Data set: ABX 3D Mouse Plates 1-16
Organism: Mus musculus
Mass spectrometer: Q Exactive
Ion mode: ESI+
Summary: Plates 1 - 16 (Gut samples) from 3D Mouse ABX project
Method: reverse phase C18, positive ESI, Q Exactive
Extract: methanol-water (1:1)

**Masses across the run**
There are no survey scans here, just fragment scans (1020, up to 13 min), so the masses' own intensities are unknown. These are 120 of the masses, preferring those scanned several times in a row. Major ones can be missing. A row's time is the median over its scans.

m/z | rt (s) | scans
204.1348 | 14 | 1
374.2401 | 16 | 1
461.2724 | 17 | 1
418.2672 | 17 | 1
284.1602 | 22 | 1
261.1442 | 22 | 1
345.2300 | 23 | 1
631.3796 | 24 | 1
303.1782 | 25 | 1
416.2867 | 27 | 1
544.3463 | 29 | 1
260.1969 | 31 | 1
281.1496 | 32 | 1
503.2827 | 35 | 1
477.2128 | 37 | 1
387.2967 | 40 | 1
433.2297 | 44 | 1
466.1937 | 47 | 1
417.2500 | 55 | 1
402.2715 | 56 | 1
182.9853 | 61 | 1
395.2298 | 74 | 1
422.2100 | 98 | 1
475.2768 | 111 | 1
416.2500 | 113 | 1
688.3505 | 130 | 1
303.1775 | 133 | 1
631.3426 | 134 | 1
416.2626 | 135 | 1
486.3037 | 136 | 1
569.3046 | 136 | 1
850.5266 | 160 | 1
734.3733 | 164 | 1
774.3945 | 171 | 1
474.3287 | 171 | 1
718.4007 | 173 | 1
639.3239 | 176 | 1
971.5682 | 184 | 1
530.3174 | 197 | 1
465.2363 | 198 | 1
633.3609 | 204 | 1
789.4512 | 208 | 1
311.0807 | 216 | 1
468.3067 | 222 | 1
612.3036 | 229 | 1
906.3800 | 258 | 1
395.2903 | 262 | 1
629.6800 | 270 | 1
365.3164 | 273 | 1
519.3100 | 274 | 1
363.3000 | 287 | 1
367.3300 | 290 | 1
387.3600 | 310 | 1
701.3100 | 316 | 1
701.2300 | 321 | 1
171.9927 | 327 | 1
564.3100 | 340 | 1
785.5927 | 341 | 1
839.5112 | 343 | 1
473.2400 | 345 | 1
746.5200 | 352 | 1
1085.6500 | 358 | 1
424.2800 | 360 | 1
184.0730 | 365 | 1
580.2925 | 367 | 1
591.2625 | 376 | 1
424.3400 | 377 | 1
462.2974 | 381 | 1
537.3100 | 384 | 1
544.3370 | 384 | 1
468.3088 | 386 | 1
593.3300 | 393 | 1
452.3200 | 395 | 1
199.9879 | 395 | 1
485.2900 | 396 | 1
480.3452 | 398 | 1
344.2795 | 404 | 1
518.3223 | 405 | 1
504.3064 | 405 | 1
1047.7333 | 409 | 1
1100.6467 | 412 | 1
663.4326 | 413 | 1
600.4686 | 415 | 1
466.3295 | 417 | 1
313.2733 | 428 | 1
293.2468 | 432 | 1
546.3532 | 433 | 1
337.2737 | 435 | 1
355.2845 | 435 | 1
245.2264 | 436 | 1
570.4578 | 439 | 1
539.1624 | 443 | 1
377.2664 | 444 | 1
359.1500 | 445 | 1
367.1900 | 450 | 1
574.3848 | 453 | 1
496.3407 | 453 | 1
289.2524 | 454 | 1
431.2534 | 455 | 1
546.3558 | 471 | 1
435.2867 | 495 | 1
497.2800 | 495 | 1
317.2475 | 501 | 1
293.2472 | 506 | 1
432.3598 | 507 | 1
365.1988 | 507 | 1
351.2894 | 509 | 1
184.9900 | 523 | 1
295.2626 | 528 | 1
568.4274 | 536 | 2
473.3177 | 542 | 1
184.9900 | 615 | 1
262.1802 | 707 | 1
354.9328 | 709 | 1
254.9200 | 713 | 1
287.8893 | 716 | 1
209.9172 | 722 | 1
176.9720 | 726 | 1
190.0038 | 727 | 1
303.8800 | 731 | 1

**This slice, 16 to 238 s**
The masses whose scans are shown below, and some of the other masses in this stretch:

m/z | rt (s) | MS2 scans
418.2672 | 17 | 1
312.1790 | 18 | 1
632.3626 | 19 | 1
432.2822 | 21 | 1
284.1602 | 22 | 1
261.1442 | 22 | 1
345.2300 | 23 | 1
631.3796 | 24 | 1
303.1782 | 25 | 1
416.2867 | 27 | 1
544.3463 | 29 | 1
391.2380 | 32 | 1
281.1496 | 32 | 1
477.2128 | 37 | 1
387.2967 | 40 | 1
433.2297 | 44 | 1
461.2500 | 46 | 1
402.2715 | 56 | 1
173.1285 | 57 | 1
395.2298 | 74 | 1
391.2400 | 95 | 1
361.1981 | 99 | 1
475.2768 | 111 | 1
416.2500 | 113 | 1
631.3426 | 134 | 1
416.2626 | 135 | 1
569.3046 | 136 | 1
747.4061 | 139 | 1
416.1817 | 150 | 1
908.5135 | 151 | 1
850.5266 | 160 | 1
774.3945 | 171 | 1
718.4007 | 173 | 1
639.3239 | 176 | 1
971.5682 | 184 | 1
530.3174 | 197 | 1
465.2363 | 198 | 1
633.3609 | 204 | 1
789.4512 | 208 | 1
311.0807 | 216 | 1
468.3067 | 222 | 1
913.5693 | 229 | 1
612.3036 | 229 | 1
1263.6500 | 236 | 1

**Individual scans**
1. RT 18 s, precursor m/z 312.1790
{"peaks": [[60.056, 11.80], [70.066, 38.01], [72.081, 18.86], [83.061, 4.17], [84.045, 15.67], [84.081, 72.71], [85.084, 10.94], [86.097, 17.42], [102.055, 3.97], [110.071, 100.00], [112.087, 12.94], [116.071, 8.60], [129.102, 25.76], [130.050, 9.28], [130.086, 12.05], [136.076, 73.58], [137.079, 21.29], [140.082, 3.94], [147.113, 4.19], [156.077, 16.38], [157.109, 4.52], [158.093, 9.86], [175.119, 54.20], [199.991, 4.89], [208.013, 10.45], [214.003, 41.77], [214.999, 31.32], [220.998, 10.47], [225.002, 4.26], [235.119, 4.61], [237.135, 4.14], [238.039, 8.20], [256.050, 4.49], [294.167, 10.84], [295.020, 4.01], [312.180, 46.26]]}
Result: Ion C12H22N7O3+, likely [M+H]+ of C12H21N7O3; structure open. Class: Carboxylic acids and derivatives. A better scan would help confirm this.
Peak formulas, by exact mass:
312.180 C12H22N7O3+ (precursor)
294.167 C12H20N7O2+ (H2O lost)
237.135 C11H17N4O2+ (CH5N3O lost)
235.119 C11H15N4O2+ (CH7N3O lost)
175.119 C6H15N4O2+ (C6H7N3O lost)
158.093 C6H12N3O2+ (C6H10N4O lost)
157.109 C6H13N4O+ (C6H9N3O2 lost)
156.077 C6H10N3O2+ (C6H12N4O lost)
147.113 C6H15N2O2+ (C6H7N5O lost)
136.076 C8H10NO+ (C4H12N6O2 lost)
130.086 C6H12NO2+ (C6H10N6O lost)
130.050 C5H8NO3+ (C7H14N6 lost)
129.102 C6H13N2O+ (C6H9N5O2 lost)
116.071 C5H10NO2+ (C7H12N6O lost)
112.087 C5H10N3+
110.071 C5H8N3+
86.097 C5H12N+
84.081 C5H10N+
84.045 C4H6NO+
83.061 C4H7N2+
72.081 C4H10N+
70.066 C4H8N+

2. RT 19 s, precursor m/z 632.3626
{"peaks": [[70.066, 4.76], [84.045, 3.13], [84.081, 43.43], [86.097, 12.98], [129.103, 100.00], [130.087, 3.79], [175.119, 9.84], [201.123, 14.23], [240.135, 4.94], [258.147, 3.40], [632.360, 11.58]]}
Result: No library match. Formula: undetermined. Low-mass fragments fit 129.103 C6H13N2O+, 86.097 C5H12N+, 84.081 C5H10N+. Possible markers: 84.081 (lysine or pipecolate immonium).

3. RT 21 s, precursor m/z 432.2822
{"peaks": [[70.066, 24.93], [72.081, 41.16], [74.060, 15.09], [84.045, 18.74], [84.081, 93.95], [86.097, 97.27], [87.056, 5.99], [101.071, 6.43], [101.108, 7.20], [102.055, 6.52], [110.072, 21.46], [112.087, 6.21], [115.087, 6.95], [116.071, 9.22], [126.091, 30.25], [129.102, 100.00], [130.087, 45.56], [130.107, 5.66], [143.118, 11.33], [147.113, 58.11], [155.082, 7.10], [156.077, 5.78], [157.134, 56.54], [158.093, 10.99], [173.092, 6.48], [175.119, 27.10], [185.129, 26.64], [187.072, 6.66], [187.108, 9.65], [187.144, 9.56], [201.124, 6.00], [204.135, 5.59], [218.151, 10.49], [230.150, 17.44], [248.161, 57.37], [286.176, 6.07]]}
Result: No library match. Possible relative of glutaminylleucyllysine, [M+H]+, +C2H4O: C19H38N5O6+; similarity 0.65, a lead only. Tentative formulas, best first: C19H38N5O6+ 0.13. Low-mass fragments fit 173.092 C7H13N2O3+, 157.134 C8H17N2O+, 156.077 C6H10N3O2+, 155.082 C7H11N2O2+, 147.113 C6H15N2O2+, 143.118 C7H15N2O+, 130.087 C6H12NO2+, 129.102 C6H13N2O+, 126.091 C7H12NO+, 116.071 C5H10NO2+, 115.087 C5H11N2O+, 102.055 C4H8NO2+, 101.108 C5H13N2+, 101.071 C4H9N2O+, 87.056 C3H7N2O+, 86.097 C5H12N+, 84.081 C5H10N+, 84.045 C4H6NO+, 74.060 C3H8NO+, 72.081 C4H10N+, 70.066 C4H8N+. Possible markers: 86.097 (leucine or isoleucine immonium), 84.081 (lysine or pipecolate immonium), 84.045 (glutamate or glutamine fragment).

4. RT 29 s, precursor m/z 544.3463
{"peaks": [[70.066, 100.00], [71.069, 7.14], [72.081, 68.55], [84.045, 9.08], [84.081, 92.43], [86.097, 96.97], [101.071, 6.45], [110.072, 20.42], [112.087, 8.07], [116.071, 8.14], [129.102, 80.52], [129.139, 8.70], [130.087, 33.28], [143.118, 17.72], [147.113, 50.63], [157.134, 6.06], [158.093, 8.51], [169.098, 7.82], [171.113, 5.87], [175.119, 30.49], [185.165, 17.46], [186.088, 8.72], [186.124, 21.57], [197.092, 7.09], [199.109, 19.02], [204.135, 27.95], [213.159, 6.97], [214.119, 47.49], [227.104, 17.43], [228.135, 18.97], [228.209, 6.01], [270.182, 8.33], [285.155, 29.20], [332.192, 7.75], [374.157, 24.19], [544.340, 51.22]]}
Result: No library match. Formula: undetermined. Low-mass fragments fit 157.134 C8H17N2O+, 147.113 C6H15N2O2+, 143.118 C7H15N2O+, 130.087 C6H12NO2+, 129.139 C7H17N2+, 116.071 C5H10NO2+, 112.087 C5H10N3+, 101.071 C4H9N2O+, 86.097 C5H12N+, 84.081 C5H10N+, 84.045 C4H6NO+, 72.081 C4H10N+, 70.066 C4H8N+. Possible markers: 86.097 (leucine or isoleucine immonium), 84.081 (lysine or pipecolate immonium), 70.066 (proline immonium).

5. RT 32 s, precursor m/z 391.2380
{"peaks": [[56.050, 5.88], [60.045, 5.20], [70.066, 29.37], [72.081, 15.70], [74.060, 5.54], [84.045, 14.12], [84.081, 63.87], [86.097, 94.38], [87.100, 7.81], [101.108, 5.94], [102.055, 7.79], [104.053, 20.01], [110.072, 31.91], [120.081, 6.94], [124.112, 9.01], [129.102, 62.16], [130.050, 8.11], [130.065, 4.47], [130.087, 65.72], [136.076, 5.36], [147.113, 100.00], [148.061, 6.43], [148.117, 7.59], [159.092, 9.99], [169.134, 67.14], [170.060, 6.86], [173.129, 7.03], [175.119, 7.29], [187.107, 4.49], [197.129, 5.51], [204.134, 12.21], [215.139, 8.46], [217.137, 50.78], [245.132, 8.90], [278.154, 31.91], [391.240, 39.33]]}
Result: Ion C17H35N4O4S+, likely [M+H]+ of C17H34N4O4S; structure open. Class: Polypeptides.
Structure candidates for C17H34N4O4S [M+H]+, most likely first:
Leu-Met-Lys, CSCCC(NC(=O)C(N)CC(C)C)C(=O)NC(CCCCN)C(=O)O (0.15)
isoleucylmethionyllysine, CCC(C)C(N)C(=O)NC(CCSC)C(=O)NC(CCCCN)C(=O)O (0.06)
other (0.79)
Peak formulas, by exact mass:
391.240 C17H35N4O4S+ (precursor)
278.154 C11H24N3O3S+ (C6H11NO lost)
245.132 C11H21N2O2S+ (C6H14N2O2 lost)
217.137 C10H21N2OS+ (C7H14N2O3 lost)
215.139 C10H19N2O3+ (C7H16N2OS lost)
204.134 C8H18N3O3+ (C9H17NOS lost)
197.129 C10H17N2O2+ (C7H18N2O2S lost)
187.107 C8H15N2O3+
175.119 C6H15N4O2+
173.129 C8H17N2O2+
169.134 C9H17N2O+
159.092 C10H11N2+
148.061 C5H10NO4+
147.113 C6H15N2O2+
136.076 C8H10NO+
130.087 C6H12NO2+
130.065 C9H8N+
130.050 C5H8NO3+
129.102 C6H13N2O+
124.112 C8H14N+
120.081 C8H10N+
110.072 C5H8N3+
104.053 C4H10NS+
102.055 C4H8NO2+
101.108 C5H13N2+
86.097 C5H12N+
84.081 C5H10N+
84.045 C4H6NO+
74.060 C3H8NO+
72.081 C4H10N+
70.066 C4H8N+
60.045 C2H6NO+
56.050 C3H6N+

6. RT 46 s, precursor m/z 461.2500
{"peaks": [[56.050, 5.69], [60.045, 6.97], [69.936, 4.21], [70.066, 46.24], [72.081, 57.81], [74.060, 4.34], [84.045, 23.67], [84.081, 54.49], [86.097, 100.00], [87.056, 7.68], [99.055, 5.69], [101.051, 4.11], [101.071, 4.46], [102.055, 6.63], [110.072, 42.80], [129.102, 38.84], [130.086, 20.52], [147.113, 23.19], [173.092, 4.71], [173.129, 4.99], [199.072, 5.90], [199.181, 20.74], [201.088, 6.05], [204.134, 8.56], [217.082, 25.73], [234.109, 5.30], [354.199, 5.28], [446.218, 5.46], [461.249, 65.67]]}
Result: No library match. Formula: undetermined. Low-mass fragments fit 147.113 C6H15N2O2+, 130.086 C6H12NO2+, 129.102 C6H13N2O+, 110.072 C5H8N3+, 102.055 C4H8NO2+, 99.055 C4H7N2O+, 87.056 C3H7N2O+, 86.097 C5H12N+, 84.081 C5H10N+, 84.045 C4H6NO+, 72.081 C4H10N+, 70.066 C4H8N+, 60.045 C2H6NO+, 56.050 C3H6N+. Possible markers: 110.072 (histidine immonium), 86.097 (leucine or isoleucine immonium), 84.081 (lysine or pipecolate immonium).

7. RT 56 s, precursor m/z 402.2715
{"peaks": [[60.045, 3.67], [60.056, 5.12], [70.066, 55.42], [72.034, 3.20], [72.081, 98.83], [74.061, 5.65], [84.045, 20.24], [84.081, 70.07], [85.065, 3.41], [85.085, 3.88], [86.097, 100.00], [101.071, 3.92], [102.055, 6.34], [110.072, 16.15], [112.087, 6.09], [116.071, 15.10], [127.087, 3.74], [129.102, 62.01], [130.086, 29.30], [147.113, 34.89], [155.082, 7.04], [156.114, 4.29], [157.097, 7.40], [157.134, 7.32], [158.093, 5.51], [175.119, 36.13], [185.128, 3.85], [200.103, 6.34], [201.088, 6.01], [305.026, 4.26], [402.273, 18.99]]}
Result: Tentative composition C18H36N5O5+.
Peak formulas, by exact mass:
402.273 C18H36N5O5+ (precursor)
201.088 C8H13N2O4+
200.103 C8H14N3O3+
175.119 C6H15N4O2+
158.093 C6H12N3O2+
157.134 C8H17N2O+
157.097 C7H13N2O2+
156.114 C7H14N3O+
155.082 C7H11N2O2+
147.113 C6H15N2O2+
130.086 C6H12NO2+
129.102 C6H13N2O+
116.071 C5H10NO2+
112.087 C5H10N3+
110.072 C5H8N3+
102.055 C4H8NO2+
86.097 C5H12N+
84.081 C5H10N+
84.045 C4H6NO+
74.061 C3H8NO+
72.081 C4H10N+
70.066 C4H8N+

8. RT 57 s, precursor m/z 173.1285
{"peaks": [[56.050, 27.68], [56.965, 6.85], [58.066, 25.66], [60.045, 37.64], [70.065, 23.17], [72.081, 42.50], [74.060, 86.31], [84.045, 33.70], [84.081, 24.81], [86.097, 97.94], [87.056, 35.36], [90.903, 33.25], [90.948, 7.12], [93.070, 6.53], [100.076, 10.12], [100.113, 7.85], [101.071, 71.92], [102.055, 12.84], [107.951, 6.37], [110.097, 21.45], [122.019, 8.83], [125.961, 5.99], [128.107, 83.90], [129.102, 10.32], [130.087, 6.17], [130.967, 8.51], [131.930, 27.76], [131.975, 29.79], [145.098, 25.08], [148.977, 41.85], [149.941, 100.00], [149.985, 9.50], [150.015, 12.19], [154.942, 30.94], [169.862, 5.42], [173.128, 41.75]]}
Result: Tentative composition C8H17N2O2+. Class: Carboxylic acids and derivatives.
Peak formulas, by exact mass:
173.128 C8H17N2O2+ (precursor)
145.098 C6H13N2O2+ (C2H4 lost)
130.087 C6H12NO2+ (C2H5N lost)
129.102 C6H13N2O+ (C2H4O lost)
128.107 C7H14NO+ (CH3NO lost)
110.097 C7H12N+ (CH5NO2 lost)
102.055 C4H8NO2+ (C4H9N lost)
101.071 C4H9N2O+ (C4H8O lost)
100.113 C6H14N+ (C2H3NO2 lost)
100.076 C5H10NO+ (C3H7NO lost)
93.070 C7H9+
87.056 C3H7N2O+ (C5H10O lost)
86.097 C5H12N+ (C3H5NO2 lost)
84.081 C5H10N+ (C3H7NO2 lost)
84.045 C4H6NO+ (C4H11NO lost)
74.060 C3H8NO+ (C5H9NO lost)
72.081 C4H10N+ (C4H7NO2 lost)
70.065 C4H8N+ (C4H9NO2 lost)
60.045 C2H6NO+ (C6H11NO lost)
58.066 C3H8N+ (C5H9NO2 lost)
56.050 C3H6N+ (C5H11NO2 lost)

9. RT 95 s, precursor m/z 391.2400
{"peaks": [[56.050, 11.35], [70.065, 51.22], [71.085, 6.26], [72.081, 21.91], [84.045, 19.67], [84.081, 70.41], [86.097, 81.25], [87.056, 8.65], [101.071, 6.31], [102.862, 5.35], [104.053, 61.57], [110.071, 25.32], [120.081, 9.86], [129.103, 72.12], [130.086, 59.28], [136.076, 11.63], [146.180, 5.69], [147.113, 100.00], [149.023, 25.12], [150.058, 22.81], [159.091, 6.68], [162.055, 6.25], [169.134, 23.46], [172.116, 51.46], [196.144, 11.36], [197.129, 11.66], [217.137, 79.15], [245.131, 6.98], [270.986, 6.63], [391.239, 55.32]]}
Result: Ion C17H35N4O4S+, likely [M+H]+ of C17H34N4O4S; structure open. Class: Polypeptides.
Structure candidates for C17H34N4O4S [M+H]+, most likely first:
Leu-Met-Lys, CSCCC(NC(=O)C(N)CC(C)C)C(=O)NC(CCCCN)C(=O)O (0.15)
isoleucylmethionyllysine, CCC(C)C(N)C(=O)NC(CCSC)C(=O)NC(CCCCN)C(=O)O (0.06)
other (0.79)
Peak formulas, by exact mass:
391.239 C17H35N4O4S+ (precursor)
245.131 C11H21N2O2S+ (C6H14N2O2 lost)
217.137 C10H21N2OS+ (C7H14N2O3 lost)
197.129 C10H17N2O2+ (C7H18N2O2S lost)
196.144 C10H18N3O+ (C7H17NO3S lost)
172.116 C9H18NS+
169.134 C9H17N2O+
162.055 C9H8NO2+
159.091 C10H11N2+
150.058 C5H12NO2S+
149.023 C8H5O3+
147.113 C6H15N2O2+
136.076 C8H10NO+
130.086 C6H12NO2+
129.103 C6H13N2O+
120.081 C8H10N+
110.071 C5H8N3+
104.053 C4H10NS+
101.071 C4H9N2O+
87.056 C3H7N2O+
86.097 C5H12N+
84.081 C5H10N+
84.045 C4H6NO+
72.081 C4H10N+
71.085 C5H11+
70.065 C4H8N+
56.050 C3H6N+

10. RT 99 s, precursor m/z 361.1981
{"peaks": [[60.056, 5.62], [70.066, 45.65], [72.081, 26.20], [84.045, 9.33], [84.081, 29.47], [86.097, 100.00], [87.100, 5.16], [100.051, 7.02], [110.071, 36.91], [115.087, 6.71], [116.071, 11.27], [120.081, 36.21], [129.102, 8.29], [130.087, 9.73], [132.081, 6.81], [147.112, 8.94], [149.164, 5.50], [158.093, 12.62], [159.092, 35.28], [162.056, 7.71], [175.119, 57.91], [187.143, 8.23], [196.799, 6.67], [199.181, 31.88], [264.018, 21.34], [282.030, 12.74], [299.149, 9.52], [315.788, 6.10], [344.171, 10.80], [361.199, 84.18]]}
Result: [M+H]+ of C17H24N6O3; a weak lead is tryptophylarginine, NC(N)=NCCCC(NC(=O)C(N)Cc1c[nH]c2ccccc12)C(=O)O or something close to it. Class: Carboxylic acids and derivatives.
Structure candidates for C17H24N6O3 [M+H]+, most likely first:
tryptophylarginine, NC(N)=NCCCC(NC(=O)C(N)Cc1c[nH]c2ccccc12)C(=O)O (0.39)
N=C(N)NCCCC(N)C(=O)NC(Cc1c[nH]c2ccccc12)C(=O)O (0.03)
other (0.58)
Peak formulas, by exact mass:
361.199 C17H25N6O3+ (precursor)
344.171 C17H22N5O3+ (NH3 lost)
175.119 C6H15N4O2+ (C11H10N2O lost)
162.056 C9H8NO2+ (C8H17N5O lost)
159.092 C10H11N2+
158.093 C6H12N3O2+
147.112 C6H15N2O2+
132.081 C9H10N+
130.087 C6H12NO2+
129.102 C6H13N2O+
120.081 C8H10N+
116.071 C5H10NO2+
115.087 C5H11N2O+
110.071 C5H8N3+
100.051 C3H6N3O+
86.097 C5H12N+
84.081 C5H10N+
84.045 C4H6NO+
72.081 C4H10N+
70.066 C4H8N+

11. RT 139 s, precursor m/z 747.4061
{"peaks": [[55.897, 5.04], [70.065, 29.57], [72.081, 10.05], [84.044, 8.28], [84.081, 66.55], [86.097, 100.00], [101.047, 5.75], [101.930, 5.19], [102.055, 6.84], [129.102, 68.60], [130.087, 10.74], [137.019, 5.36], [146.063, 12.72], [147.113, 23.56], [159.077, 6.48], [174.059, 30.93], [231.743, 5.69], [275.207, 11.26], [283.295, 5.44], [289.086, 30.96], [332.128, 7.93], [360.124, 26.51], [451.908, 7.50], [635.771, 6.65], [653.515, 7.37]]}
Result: Ion C32H59N8O10S+, likely [M+H]+ of C32H58N8O10S; structure open. Class: Polypeptides.
Peak formulas, by exact mass:
275.207 C12H27N4O3+
174.059 C7H12NO2S+
159.077 C6H11N2O3+
147.113 C6H15N2O2+
146.063 C6H12NOS+
137.019 C2H5N2O5+
130.087 C6H12NO2+
129.102 C6H13N2O+
102.055 C4H8NO2+
86.097 C5H12N+
84.081 C5H10N+
84.044 C4H6NO+
72.081 C4H10N+
70.065 C4H8N+

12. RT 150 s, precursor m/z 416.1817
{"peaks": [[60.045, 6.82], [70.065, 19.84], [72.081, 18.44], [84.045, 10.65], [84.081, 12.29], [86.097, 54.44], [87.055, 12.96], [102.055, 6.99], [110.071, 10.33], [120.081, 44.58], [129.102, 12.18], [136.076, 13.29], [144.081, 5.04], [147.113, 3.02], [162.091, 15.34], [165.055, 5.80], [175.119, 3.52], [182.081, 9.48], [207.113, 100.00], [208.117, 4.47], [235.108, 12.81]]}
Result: [M+H]+ of C21H25N3O6; a weak lead is Ser-Phe-Tyr, NC(CO)C(=O)NC(Cc1ccccc1)C(=O)NC(Cc1ccc(O)cc1)C(=O)O or something close to it.
Peak formulas, by exact mass:
235.108 C12H15N2O3+ (C9H11NO3 lost)
207.113 C11H15N2O2+
182.081 C9H12NO3+
165.055 C9H9O3+
162.091 C10H12NO+
144.081 C10H10N+
136.076 C8H10NO+
129.102 C6H13N2O+
120.081 C8H10N+
110.071 C5H8N3+
102.055 C4H8NO2+
87.055 C3H7N2O+
86.097 C5H12N+
84.081 C5H10N+
84.045 C4H6NO+
72.081 C4H10N+
70.065 C4H8N+
60.045 C2H6NO+

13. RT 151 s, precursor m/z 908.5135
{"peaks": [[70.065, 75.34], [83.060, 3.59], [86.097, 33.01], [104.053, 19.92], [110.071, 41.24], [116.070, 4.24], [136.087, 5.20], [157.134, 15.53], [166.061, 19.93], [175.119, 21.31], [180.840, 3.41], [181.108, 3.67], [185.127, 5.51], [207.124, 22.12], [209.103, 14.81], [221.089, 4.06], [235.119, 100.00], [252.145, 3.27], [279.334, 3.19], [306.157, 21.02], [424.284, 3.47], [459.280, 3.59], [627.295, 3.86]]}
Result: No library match. Formula: undetermined. Low-mass fragments fit 157.134 C8H17N2O+, 136.087 C7H10N3+, 110.071 C5H8N3+, 86.097 C5H12N+, 70.065 C4H8N+. Possible markers: 110.071 (histidine immonium), 86.097 (leucine or isoleucine immonium), 70.065 (proline immonium).

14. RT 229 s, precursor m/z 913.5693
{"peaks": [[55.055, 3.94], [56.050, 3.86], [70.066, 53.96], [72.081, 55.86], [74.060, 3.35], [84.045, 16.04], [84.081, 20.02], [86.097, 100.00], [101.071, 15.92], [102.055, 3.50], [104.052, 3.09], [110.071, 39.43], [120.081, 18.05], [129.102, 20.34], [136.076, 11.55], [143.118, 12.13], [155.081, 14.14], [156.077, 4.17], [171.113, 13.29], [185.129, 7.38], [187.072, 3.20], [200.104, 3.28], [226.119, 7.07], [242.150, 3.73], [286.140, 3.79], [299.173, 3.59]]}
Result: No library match. Formula: undetermined. Low-mass fragments fit 171.113 C8H15N2O2+, 143.118 C7H15N2O+, 136.076 C8H10NO+, 129.102 C6H13N2O+, 120.081 C8H10N+, 110.071 C5H8N3+, 101.071 C4H9N2O+, 86.097 C5H12N+, 84.081 C5H10N+, 84.045 C4H6NO+, 72.081 C4H10N+, 70.066 C4H8N+. Possible markers: 120.081 (phenylalanine immonium), 110.071 (histidine immonium), 86.097 (leucine or isoleucine immonium).

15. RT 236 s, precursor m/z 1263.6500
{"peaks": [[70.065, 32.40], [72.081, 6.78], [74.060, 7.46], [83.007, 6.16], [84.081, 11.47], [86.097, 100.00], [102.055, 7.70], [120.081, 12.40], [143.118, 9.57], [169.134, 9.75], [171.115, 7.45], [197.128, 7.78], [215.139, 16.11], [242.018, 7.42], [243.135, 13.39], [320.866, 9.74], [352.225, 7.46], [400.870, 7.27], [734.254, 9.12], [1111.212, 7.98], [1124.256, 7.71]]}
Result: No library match. Formula: undetermined. Low-mass fragments fit 169.134 C9H17N2O+, 143.118 C7H15N2O+, 120.081 C8H10N+, 102.055 C4H8NO2+, 86.097 C5H12N+, 84.081 C5H10N+, 74.060 C3H8NO+, 72.081 C4H10N+, 70.065 C4H8N+. Possible markers: 86.097 (leucine or isoleucine immonium), 70.065 (proline immonium).

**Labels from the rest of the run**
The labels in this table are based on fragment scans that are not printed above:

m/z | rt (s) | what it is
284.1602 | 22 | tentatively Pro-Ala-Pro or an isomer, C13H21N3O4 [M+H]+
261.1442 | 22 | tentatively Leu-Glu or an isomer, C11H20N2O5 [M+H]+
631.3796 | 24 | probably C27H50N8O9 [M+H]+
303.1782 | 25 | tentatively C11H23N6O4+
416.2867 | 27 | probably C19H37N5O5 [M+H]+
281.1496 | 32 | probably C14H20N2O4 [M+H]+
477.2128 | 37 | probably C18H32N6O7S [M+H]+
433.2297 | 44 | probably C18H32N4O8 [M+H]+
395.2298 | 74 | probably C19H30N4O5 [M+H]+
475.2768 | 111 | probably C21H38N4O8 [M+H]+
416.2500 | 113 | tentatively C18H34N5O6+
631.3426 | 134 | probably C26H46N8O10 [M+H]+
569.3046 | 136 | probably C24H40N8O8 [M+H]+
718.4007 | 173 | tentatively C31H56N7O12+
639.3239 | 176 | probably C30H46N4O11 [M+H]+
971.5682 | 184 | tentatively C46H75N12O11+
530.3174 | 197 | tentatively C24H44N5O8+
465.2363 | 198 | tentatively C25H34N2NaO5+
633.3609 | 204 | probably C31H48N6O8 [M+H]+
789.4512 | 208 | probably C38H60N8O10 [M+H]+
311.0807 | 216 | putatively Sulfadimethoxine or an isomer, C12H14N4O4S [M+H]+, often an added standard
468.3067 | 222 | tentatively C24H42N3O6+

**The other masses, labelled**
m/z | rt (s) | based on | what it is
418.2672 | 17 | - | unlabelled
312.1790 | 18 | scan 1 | probably C12H21N7O3 [M+H]+
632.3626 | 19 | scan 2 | unlabelled
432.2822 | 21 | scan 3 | unlabelled
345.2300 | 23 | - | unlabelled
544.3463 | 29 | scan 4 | unlabelled
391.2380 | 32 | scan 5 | probably C17H34N4O4S [M+H]+
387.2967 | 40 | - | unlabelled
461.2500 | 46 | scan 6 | unlabelled
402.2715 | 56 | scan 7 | tentatively C18H36N5O5+
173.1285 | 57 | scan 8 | tentatively C8H17N2O2+
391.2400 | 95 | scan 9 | probably C17H34N4O4S [M+H]+
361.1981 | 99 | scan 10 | tentatively tryptophylarginine or an isomer, C17H24N6O3 [M+H]+
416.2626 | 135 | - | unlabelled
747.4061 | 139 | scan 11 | probably C32H58N8O10S [M+H]+
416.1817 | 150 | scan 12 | tentatively Ser-Phe-Tyr or an isomer, C21H25N3O6 [M+H]+
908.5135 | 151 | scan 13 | unlabelled
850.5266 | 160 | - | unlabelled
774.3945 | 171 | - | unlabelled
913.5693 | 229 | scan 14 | unlabelled
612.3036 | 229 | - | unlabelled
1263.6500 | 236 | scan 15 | unlabelled